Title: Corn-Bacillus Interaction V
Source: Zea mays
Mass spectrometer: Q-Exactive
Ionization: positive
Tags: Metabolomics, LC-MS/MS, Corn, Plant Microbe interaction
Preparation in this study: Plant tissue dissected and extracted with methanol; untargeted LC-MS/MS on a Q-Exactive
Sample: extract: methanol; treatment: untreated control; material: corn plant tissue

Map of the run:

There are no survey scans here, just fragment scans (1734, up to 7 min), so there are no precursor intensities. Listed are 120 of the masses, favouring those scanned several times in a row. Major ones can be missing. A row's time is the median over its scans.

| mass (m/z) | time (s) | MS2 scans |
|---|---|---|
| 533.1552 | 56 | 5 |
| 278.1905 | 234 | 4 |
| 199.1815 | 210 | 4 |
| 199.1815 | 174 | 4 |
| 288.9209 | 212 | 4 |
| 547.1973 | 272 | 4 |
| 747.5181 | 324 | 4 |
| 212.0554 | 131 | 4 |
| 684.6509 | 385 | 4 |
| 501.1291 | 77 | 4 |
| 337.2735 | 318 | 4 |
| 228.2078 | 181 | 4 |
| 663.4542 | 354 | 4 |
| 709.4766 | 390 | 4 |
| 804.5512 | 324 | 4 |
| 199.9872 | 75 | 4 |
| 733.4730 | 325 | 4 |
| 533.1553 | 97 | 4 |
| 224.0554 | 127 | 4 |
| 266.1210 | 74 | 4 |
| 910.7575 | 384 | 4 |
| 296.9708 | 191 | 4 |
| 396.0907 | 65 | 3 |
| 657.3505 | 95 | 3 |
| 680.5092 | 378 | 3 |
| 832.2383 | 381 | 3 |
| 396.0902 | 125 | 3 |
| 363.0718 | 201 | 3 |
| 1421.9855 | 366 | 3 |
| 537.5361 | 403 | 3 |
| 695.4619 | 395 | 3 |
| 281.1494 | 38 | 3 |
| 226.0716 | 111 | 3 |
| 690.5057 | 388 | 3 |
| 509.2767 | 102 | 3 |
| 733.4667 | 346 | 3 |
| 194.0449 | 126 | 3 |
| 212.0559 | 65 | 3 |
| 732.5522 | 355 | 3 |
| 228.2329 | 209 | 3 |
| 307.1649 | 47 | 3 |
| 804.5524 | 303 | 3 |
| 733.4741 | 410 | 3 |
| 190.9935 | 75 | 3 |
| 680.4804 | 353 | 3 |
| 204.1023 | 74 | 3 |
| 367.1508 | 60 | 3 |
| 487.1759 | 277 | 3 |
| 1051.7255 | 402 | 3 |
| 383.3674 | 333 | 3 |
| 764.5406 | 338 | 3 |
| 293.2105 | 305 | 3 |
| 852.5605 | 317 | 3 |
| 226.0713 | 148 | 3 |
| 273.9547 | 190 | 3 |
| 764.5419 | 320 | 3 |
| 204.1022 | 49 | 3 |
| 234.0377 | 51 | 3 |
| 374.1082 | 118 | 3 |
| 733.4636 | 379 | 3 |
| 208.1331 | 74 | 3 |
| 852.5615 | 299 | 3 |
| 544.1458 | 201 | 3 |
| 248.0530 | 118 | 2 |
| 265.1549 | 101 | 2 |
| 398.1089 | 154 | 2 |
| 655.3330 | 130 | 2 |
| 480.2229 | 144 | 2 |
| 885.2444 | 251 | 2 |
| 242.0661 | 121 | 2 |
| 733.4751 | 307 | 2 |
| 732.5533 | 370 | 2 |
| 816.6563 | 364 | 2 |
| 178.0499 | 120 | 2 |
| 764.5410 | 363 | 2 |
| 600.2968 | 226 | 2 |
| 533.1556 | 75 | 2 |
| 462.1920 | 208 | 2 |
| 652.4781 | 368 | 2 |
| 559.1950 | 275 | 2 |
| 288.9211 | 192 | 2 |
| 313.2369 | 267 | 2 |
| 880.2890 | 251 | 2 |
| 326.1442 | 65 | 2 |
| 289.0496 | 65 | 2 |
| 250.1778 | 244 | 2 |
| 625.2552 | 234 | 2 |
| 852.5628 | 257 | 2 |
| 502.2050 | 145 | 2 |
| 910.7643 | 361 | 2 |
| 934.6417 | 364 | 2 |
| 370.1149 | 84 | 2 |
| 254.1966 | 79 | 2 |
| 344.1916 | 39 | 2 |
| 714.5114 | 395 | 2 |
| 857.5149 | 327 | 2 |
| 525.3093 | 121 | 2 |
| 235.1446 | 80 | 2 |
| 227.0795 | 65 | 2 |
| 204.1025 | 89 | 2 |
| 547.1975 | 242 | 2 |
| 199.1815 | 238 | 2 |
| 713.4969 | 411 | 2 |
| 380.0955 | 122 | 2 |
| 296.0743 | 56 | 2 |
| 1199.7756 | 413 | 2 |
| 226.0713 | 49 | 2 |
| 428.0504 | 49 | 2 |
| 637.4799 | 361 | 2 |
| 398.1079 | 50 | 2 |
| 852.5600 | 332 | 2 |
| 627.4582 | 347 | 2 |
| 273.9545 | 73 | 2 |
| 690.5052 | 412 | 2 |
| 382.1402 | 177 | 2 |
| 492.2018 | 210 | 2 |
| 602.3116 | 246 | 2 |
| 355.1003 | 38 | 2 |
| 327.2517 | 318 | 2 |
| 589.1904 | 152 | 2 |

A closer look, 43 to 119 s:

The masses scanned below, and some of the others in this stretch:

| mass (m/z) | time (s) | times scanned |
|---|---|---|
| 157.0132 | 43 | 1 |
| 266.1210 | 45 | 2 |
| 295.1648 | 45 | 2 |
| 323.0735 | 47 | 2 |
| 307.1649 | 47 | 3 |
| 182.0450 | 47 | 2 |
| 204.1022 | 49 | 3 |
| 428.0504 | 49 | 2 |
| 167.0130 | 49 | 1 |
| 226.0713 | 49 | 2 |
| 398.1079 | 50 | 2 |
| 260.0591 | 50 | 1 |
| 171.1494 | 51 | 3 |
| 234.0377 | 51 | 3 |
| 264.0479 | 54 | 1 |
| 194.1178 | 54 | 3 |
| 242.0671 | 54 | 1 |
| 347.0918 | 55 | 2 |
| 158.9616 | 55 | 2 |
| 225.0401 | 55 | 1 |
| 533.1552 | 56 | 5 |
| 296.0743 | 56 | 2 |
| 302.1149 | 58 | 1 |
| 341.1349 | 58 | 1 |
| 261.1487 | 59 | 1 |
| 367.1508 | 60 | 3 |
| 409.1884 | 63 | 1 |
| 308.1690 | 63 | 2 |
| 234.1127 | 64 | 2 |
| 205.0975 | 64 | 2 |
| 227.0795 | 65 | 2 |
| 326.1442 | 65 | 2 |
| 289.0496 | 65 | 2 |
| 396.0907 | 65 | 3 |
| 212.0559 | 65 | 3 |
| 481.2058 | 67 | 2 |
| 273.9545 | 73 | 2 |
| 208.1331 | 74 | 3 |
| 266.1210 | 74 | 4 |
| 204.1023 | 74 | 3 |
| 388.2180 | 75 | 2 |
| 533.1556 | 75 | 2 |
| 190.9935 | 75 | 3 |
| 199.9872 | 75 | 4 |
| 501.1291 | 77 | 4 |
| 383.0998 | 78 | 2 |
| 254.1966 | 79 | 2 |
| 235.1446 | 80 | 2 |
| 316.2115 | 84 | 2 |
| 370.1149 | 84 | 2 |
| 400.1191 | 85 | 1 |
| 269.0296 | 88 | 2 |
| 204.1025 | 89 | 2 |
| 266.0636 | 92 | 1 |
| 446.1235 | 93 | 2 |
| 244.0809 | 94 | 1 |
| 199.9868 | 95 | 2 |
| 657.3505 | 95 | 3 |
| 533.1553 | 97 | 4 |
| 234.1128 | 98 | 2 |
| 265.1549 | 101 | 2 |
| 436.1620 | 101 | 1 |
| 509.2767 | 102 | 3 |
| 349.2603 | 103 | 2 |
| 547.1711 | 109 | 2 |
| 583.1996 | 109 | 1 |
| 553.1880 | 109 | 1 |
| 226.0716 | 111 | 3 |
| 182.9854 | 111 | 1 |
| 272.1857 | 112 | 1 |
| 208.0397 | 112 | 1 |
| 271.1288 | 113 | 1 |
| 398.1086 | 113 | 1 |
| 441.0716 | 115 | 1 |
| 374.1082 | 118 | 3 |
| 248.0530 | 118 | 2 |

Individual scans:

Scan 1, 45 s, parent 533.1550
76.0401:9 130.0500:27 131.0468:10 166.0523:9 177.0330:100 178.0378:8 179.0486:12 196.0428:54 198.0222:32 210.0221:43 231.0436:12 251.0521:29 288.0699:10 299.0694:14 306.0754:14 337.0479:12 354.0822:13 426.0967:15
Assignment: Ion C20H29N4O11S+, likely [M+H]+ of C20H28N4O11S; structure open. Class: Carboxylic acids and derivatives.
Fragment ions:
426.0967: C17H20N3O8S+
337.0479: C14H13N2O6S+
299.0694: C12H15N2O5S+
210.0221: C9H8NO3S+
198.0222: C8H8NO3S+
196.0428: C9H10NO2S+
130.0500: C5H8NO3+
76.0401: C2H6NO2+

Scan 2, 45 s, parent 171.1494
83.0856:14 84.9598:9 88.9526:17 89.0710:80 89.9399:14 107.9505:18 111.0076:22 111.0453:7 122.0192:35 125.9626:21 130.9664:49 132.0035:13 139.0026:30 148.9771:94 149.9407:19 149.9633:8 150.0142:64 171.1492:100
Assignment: Tentative composition C9H19N2O+. This spectrum alone may not be enough to confirm it. Much of the strong signal is not assigned to this ion.

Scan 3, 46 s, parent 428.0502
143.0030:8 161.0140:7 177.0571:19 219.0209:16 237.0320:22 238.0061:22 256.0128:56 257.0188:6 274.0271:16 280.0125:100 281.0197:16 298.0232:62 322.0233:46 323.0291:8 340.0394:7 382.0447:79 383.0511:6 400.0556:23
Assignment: Reads as metal adduct ion.

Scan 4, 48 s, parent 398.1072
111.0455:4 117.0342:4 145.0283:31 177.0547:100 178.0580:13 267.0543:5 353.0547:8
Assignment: Ion C17H20NO10+, likely [M+NH4]+ of C17H16O10; structure open. Class: Cinnamic acids and derivatives.
Structure candidates for C17H16O10 [M+NH4]+, most likely first:
COc1cc(C=CC(=O)OC2C(O)C=C(C(=O)O)OC2C(=O)O)ccc1O (in silico): 0.16
other: 0.84
Fragment ions:
177.0547: C10H9O3+
145.0283: C9H5O2+
117.0342: C8H5O+

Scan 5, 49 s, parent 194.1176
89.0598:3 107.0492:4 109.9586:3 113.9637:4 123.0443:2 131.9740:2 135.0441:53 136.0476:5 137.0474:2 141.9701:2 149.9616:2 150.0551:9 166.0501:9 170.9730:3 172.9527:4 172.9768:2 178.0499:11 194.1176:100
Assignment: Ion C11H16NO2+, likely [M+H]+ of C11H15NO2; structure open.
Fragment ions:
194.1176: C11H16NO2+ (precursor)
150.0551: C8H8NO2+ (C3H8 lost)
135.0441: C8H7O2+ (C3H9N lost)
107.0492: C7H7O+ (C4H9NO lost)

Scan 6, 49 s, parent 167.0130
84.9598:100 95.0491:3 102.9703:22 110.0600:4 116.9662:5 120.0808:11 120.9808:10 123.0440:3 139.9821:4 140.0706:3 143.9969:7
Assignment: Reads as calcium adduct ion (CaC5H7N2O2+).

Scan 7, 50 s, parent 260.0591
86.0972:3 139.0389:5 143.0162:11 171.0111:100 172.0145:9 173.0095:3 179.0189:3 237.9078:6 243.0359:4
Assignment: The ion is C10H14NO5S+. Class: Carboxylic acids and derivatives.
Fragment ions:
171.0111: C7H7O3S+ (C3H7NO2 lost)
143.0162: C6H7O2S+
139.0389: C7H7O3+

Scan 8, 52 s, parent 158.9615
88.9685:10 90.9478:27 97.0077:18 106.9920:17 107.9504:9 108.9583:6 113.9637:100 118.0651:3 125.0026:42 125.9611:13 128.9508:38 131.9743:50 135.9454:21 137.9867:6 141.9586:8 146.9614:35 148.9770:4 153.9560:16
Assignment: Reads as salt cluster ion.

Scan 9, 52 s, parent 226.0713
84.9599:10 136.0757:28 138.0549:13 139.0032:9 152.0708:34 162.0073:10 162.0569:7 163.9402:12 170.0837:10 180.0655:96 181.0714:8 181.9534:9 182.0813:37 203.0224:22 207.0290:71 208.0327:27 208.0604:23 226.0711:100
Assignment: Ion C10H12NO5+, likely [M+H]+ of C10H11NO5; structure open.
Fragment ions:
226.0711: C10H12NO5+ (precursor)
208.0604: C10H10NO4+ (H2O lost)
182.0813: C9H12NO3+ (CO2 lost)
180.0655: C9H10NO3+ (CH2O2 lost)
152.0708: C8H10NO2+ (C2H2O3 lost)
138.0549: C7H8NO2+ (C3H4O3 lost)
136.0757: C8H10NO+ (C2H2O4 lost)

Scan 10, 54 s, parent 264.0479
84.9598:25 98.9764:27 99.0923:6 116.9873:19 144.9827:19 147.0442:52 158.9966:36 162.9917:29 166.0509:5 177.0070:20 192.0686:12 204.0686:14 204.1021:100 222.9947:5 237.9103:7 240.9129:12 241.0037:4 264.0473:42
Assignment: Tentative composition C10H11NNaO6+. Another ion of the same compound would help confirm this. Much of the strong signal is not assigned to this ion.

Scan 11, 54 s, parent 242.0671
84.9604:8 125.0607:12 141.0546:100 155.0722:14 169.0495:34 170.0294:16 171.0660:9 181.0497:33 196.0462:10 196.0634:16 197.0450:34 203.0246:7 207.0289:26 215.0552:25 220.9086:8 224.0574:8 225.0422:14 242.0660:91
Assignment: Mass differences fit HCN to 215.0552, H2O + NH3 to 207.0289, CH3NO to 197.0450. Tentative formulas, best first: C10H12NO6+, score 0.83. If right, neutral C10H11NO6, [M+H]+. Under C10H12NO6+: fragments: 215.0552 C9H11O6+, 207.0289 C10H7O5+, 197.0450 C9H9O5+, 181.0497 C9H9O4+, 171.0660 C8H11O4+, 169.0495 C8H9O4+, 141.0546 C7H9O3+, 125.0607 C7H9O2+.

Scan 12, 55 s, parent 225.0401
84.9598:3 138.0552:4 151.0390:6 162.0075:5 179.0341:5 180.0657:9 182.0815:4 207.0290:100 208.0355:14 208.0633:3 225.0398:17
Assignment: Ion C10H9O6+, likely [M+H]+ of C10H8O6; structure open.
Fragment ions:
225.0398: C10H9O6+ (precursor)
207.0290: C10H7O5+ (H2O lost)
179.0341: C9H7O4+ (CH2O2 lost)
151.0390: C8H7O3+ (C2H2O3 lost)

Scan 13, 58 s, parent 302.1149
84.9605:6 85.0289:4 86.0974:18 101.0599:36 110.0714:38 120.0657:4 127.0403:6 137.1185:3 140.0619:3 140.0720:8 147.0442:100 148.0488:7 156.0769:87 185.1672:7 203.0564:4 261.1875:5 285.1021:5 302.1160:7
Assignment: Ion C15H16N3O4+, likely [M+H]+ of C15H15N3O4; structure open.
Structure candidates for C15H15N3O4 [M+H]+, most likely first:
O=C(C=Cc1ccc(O)cc1)NC(Cc1cnc[nH]1)C(=O)O (in silico): 0.13
other: 0.87
Fragment ions:
302.1160: C15H16N3O4+ (precursor)
156.0769: C6H10N3O2+
147.0442: C9H7O2+
110.0714: C5H8N3+
101.0599: C5H9O2+
85.0289: C4H5O2+

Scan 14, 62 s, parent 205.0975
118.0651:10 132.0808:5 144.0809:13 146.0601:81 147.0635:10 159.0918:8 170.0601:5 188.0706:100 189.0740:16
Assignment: Neutral formula C11H12N2O2 ([M+H]+); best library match Tryptophan, SMILES NC(Cc1c[nH]c2ccccc12)C(=O)O. Alternative with the same formula: O=C(O)CNCc1c[nH]c2ccccc12.
Fragment ions:
188.0706: C11H10NO2+ (NH3 lost)
170.0601: C11H8NO+ (H2O + NH3 lost)
159.0918: C10H11N2+ (CH2O2 lost)
146.0601: C9H8NO+ (C2H5NO lost)
144.0809: C10H10N+ (CH3NO2 lost)
132.0808: C9H10N+ (C2H3NO2 lost)
118.0651: C8H8N+ (C3H5NO2 lost)

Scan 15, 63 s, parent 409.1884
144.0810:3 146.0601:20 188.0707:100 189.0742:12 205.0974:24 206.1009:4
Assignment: Elutes with scan 14, and the two masses fit one molecule, C11H12N2O2, as [M+H]+ there and [2M+H]+ here. The ion is then C22H25N4O4+.
Fragment ions:
205.0974: C11H13N2O2+
188.0707: C11H10NO2+
146.0601: C9H8NO+

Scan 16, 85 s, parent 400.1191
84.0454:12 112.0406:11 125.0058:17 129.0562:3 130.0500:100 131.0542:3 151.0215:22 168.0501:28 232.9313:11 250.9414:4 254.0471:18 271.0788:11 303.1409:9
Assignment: Ion C16H22N3O7S+, likely [M+H]+ of C16H21N3O7S; structure open. Class: Carboxylic acids and derivatives.
Structure candidates for C16H21N3O7S [M+H]+, most likely first:
NC(CCC(=O)NC(CSc1ccc(O)cc1)C(=O)NCC(=O)O)C(=O)O (in silico): 0.12
NC(CCC(=O)NC(CSc1ccccc1O)C(=O)NCC(=O)O)C(=O)O (in silico): 0.07
NC(CCC(=O)NC(CSc1cccc(O)c1)C(=O)NCC(=O)O)C(=O)O (in silico): 0.03
other: 0.78
Fragment ions:
254.0471: C11H12NO4S+
168.0501: C4H10NO6+
151.0215: C8H7OS+
130.0500: C5H8NO3+
125.0058: C6H5OS+
84.0454: C4H6NO+

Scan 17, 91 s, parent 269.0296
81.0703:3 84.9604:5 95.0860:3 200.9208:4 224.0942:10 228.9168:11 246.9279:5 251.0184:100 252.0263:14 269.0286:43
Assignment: Mass differences fit H2O to 251.0184. Tentative formulas, best first: C12H13O3S2+, score 0.31.

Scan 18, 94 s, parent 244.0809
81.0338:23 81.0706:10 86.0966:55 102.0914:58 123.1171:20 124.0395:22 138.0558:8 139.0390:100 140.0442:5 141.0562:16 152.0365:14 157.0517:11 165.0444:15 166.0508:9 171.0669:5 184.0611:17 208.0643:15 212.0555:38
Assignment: Ion C10H14NO6+, likely [M+H]+ of C10H13NO6; structure open.
Fragment ions:
212.0555: C9H10NO5+ (CH4O lost)
184.0611: C8H10NO4+ (C2H4O2 lost)
166.0508: C8H8NO3+ (C2H6O3 lost)
139.0390: C7H7O3+
138.0558: C7H8NO2+
124.0395: C6H6NO2+
81.0706: C6H9+
81.0338: C5H5O+

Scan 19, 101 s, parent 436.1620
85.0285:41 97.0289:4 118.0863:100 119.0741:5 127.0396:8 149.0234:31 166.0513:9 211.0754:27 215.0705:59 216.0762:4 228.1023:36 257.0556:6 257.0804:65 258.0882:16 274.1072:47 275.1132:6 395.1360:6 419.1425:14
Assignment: Ion C21H26NO9+, likely [M+H]+ of C21H25NO9; structure open.
Structure candidates for C21H25NO9 [M+H]+, most likely first:
NC(Cc1ccc(Oc2ccc(OC3OC(CO)C(O)C(O)C3O)cc2)cc1)C(=O)O (in silico): 0.15
other: 0.85
Fragment ions:
395.1360: C19H23O9+ (C2H3N lost)
274.1072: C15H16NO4+
258.0882: C15H14O4+•
257.0804: C15H13O4+
228.1023: C14H14NO2+
215.0705: C13H11O3+
211.0754: C14H11O2+
149.0234: C8H5O3+
127.0396: C6H7O3+
118.0863: C5H12NO2+
97.0289: C5H5O2+
85.0285: C4H5O2+

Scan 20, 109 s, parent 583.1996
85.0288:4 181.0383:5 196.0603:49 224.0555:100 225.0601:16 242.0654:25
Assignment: Ion C22H35N2O16+, likely [M+NH4]+ of C22H31NO16; structure open.
Fragment ions:
242.0654: C10H12NO6+
224.0555: C10H10NO5+
196.0603: C9H10NO4+

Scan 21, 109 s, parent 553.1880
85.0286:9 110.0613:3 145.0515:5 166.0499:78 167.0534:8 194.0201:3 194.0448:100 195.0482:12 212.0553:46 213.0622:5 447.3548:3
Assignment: [M+NH4]+ of C21H29NO15; a weak lead is DIBOA dihexose, COc1ccc2c(c1)OC(OC1OC(CO)C(O)C(OC3OC(CO)C(O)C(O)C3O)C1O)C(=O)N2O or something close to it. Class: Benzoxazines.
Structure candidates for C21H29NO15 [M+NH4]+, most likely first:
DIBOA dihexose, COc1ccc2c(c1)OC(OC1OC(CO)C(O)C(OC3OC(CO)C(O)C(O)C3O)C1O)C(=O)N2O: 0.26
COc1ccc2c(c1)OC(OC1OC(CO)C(O)C(O)C1O)C(=O)N2OC1OC(CO)C(O)C(O)C1O: 0.13
COc1ccc2c(c1)OC(OC1OC(COC3OC(CO)C(O)C(O)C3O)C(O)C(O)C1O)C(=O)N2O (in silico): 0.05
COc1ccc2c(c1)OC(OC1OC(CO)C(OC3OC(CO)C(O)C(O)C3O)C(O)C1O)C(=O)N2O (in silico): 0.03
DIMBOA + O-Hex-Hex, COc1ccc2c(c1)OC(OC1OC(CO)C(O)C(O)C1OC1OC(CO)C(O)C(O)C1O)C(=O)N2O (in silico): 0.03
other: 0.50
Fragment ions:
212.0553: C9H10NO5+
194.0448: C9H8NO4+
166.0499: C8H8NO3+
85.0286: C4H5O2+

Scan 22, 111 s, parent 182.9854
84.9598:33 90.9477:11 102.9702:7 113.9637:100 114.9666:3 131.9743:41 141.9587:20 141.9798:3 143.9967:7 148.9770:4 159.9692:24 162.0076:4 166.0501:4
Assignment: Reads as inorganic or metal-containing ion.

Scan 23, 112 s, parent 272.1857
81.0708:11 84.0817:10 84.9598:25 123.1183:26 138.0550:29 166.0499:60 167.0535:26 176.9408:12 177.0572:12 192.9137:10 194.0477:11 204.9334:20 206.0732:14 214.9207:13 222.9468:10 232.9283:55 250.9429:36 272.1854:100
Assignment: Tentative composition C14H26NO4+. Much of the strong signal is not assigned to this ion.

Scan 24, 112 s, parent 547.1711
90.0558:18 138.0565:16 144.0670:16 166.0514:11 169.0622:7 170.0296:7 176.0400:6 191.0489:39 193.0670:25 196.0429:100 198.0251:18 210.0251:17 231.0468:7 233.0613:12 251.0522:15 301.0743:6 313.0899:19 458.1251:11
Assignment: Tentative composition C21H31N4O11S+.
Fragment ions:
458.1251: C18H24N3O9S+ (C3H7NO2 lost)
313.0899: C18H17O3S+
301.0743: C13H17O6S+
233.0613: C4H13N2O9+
210.0251: C5H8NO8+
198.0251: C4H8NO8+
196.0429: C9H10NO2S+
193.0670: C9H11N3S+•
170.0296: C3H8NO7+
90.0558: C3H8NO2+

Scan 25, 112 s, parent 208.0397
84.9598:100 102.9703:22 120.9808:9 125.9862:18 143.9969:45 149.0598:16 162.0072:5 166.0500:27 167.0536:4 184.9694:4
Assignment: Reads as calcium adduct ion (CaC7H10N3O2+). This scan alone may not settle the call.

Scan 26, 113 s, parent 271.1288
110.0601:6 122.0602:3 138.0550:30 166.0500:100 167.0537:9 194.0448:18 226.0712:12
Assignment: Tentative composition C12H19N2O5+.
Structure candidates for C12H15NO5 [M+NH4]+, most likely first:
CCOC1Oc2cc(OC)ccc2N(OC)C1=O (in silico): 0.11
other: 0.89
Fragment ions:
226.0712: C10H12NO5+ (C2H7N lost)
194.0448: C9H8NO4+
166.0500: C8H8NO3+
138.0550: C7H8NO2+
110.0601: C6H8NO+

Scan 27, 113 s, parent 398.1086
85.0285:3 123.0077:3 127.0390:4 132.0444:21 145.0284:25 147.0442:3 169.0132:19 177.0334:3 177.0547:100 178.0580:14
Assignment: Ion C17H20NO10+, likely [M+H]+ of C17H19NO10; structure open. Class: Organooxygen compounds. This scan alone may not settle the call.
Structure candidates for C17H19NO10 [M+H]+, most likely first:
O=C(O)CC(=O)OCC1OC(OC2C(O)=Nc3ccccc32)C(O)C(O)C1O (in silico): 0.16
other: 0.84
Fragment ions:
177.0547: C10H9O3+
169.0132: C7H5O5+
145.0284: C9H5O2+
132.0444: C8H6NO+

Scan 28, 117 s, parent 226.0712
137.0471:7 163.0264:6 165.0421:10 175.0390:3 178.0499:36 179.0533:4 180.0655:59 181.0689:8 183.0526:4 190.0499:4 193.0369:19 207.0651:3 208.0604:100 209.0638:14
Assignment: Ion C10H12NO5+, likely [M+H]+ of C10H11NO5; structure open.
Structure candidates for C10H11NO5 [M+H]+, most likely first:
HM2BOA, COc1ccc2c(c1OC)OC(O)C(=O)N2: 0.19
7-amino-3-hydroxy-4,6-dimethoxy-3H-2-benzofuran-1-one, COc1cc(OC)c2c(c1N)C(=O)OC2O: 0.03
other: 0.78
Fragment ions:
208.0604: C10H10NO4+ (H2O lost)
193.0369: C9H7NO4+•
180.0655: C9H10NO3+ (CH2O2 lost)
178.0499: C9H8NO3+ (CH4O2 lost)

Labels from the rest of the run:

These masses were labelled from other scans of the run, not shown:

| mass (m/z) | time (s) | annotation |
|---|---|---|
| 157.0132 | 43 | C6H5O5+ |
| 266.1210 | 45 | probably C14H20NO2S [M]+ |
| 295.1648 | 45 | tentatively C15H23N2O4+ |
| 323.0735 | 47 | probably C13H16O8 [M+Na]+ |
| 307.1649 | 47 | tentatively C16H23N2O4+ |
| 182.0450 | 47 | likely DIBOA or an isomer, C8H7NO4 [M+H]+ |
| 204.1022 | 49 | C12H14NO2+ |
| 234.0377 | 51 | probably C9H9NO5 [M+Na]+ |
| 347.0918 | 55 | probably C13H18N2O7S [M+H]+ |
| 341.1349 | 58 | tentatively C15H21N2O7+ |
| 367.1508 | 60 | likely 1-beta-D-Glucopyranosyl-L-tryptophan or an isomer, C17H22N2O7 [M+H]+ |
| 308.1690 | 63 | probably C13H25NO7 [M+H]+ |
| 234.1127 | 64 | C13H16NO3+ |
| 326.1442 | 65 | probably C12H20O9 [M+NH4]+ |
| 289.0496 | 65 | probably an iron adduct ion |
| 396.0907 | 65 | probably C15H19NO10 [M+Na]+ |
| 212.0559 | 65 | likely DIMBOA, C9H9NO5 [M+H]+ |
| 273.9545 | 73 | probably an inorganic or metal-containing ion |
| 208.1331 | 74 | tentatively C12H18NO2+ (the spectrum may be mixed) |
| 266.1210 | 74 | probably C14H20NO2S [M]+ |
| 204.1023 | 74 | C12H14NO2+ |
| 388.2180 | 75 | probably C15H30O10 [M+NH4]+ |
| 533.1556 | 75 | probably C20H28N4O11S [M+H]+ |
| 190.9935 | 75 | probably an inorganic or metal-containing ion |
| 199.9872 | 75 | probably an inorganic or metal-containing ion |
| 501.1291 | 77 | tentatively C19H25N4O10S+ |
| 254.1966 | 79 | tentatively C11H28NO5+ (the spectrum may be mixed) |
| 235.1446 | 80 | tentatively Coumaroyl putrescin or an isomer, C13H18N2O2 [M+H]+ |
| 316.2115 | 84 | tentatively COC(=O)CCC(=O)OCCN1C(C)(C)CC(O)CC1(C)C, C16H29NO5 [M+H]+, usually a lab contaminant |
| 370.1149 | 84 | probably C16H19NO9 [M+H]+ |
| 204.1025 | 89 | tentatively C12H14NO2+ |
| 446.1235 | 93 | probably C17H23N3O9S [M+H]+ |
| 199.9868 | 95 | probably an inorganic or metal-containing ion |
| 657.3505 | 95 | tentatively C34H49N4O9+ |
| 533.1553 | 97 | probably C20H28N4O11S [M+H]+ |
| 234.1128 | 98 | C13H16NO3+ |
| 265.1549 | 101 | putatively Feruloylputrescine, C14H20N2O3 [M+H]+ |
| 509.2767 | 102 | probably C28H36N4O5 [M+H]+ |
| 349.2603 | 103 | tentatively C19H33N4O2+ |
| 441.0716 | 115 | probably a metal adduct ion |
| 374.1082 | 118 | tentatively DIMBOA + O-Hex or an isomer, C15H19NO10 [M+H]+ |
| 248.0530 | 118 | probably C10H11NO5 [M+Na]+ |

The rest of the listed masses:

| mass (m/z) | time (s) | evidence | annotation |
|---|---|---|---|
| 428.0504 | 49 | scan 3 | probably a metal adduct ion |
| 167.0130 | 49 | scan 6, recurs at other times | probably a calcium adduct ion (perhaps background, or a peak's tail) |
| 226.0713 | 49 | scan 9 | probably C10H11NO5 [M+H]+ |
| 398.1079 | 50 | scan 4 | probably C17H16O10 [M+NH4]+ |
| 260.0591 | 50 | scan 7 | C10H14NO5S+ |
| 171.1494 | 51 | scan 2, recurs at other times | tentatively C9H19N2O+ (the spectrum may be mixed) (perhaps background, or a peak's tail) |
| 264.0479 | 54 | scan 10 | tentatively C10H11NNaO6+ (the spectrum may be mixed) |
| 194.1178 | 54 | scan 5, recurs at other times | probably C11H15NO2 [M+H]+ (perhaps background, or a peak's tail) |
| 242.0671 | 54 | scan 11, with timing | probably [M+NH4]+ of the molecule that gives 225.0401 (C10H8O6) |
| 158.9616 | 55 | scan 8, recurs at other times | probably a salt cluster ion (perhaps background, or a peak's tail) |
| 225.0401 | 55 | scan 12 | probably C10H8O6 [M+H]+ |
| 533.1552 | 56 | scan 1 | probably C20H28N4O11S [M+H]+ |
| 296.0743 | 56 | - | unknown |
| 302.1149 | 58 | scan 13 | probably C15H15N3O4 [M+H]+ |
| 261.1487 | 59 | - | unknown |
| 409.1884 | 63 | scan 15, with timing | probably [2M+H]+ of the molecule that gives 205.0975 (putatively Tryptophan or an isomer) |
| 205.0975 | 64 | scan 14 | putatively Tryptophan or an isomer, C11H12N2O2 [M+H]+ |
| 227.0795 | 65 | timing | probably [M+Na]+ of the molecule that gives 205.0975 (putatively Tryptophan or an isomer) |
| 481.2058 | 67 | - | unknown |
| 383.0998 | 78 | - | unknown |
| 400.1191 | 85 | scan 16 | probably C16H21N3O7S [M+H]+ |
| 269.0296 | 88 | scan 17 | unknown |
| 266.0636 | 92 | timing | probably [M+Na]+ of the molecule that gives 244.0809 (C10H13NO6) |
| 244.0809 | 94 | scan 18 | probably C10H13NO6 [M+H]+ |
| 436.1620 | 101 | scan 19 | probably C21H25NO9 [M+H]+ |
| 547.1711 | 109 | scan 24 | tentatively C21H31N4O11S+ |
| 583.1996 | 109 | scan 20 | probably C22H31NO16 [M+NH4]+ |
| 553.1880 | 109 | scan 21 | tentatively DIBOA dihexose or an isomer, C21H29NO15 [M+NH4]+ |
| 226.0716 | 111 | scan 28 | probably C10H11NO5 [M+H]+ |
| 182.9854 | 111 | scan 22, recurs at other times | probably an inorganic or metal-containing ion (perhaps background, or a peak's tail) |
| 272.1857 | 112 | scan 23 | tentatively C14H26NO4+ (the spectrum may be mixed) |
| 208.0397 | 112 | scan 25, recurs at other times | probably a calcium adduct ion (perhaps background, or a peak's tail) |
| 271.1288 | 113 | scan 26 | tentatively C12H19N2O5+ |
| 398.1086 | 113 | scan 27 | probably C17H19NO10 [M+H]+ |

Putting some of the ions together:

- At 55 s, 2 masses probably come from one molecule, C10H8O6: 225.0401 [M+H]+ and 242.0671 [M+NH4]+.
- At 64 s, 3 masses probably come from one molecule, putatively Tryptophan or an isomer (C11H12N2O2): 205.0975 [M+H]+, 227.0795 [M+Na]+ and 409.1884 [2M+H]+.
- At 94 s, 2 masses probably come from one molecule, C10H13NO6: 244.0809 [M+H]+ and 266.0636 [M+Na]+.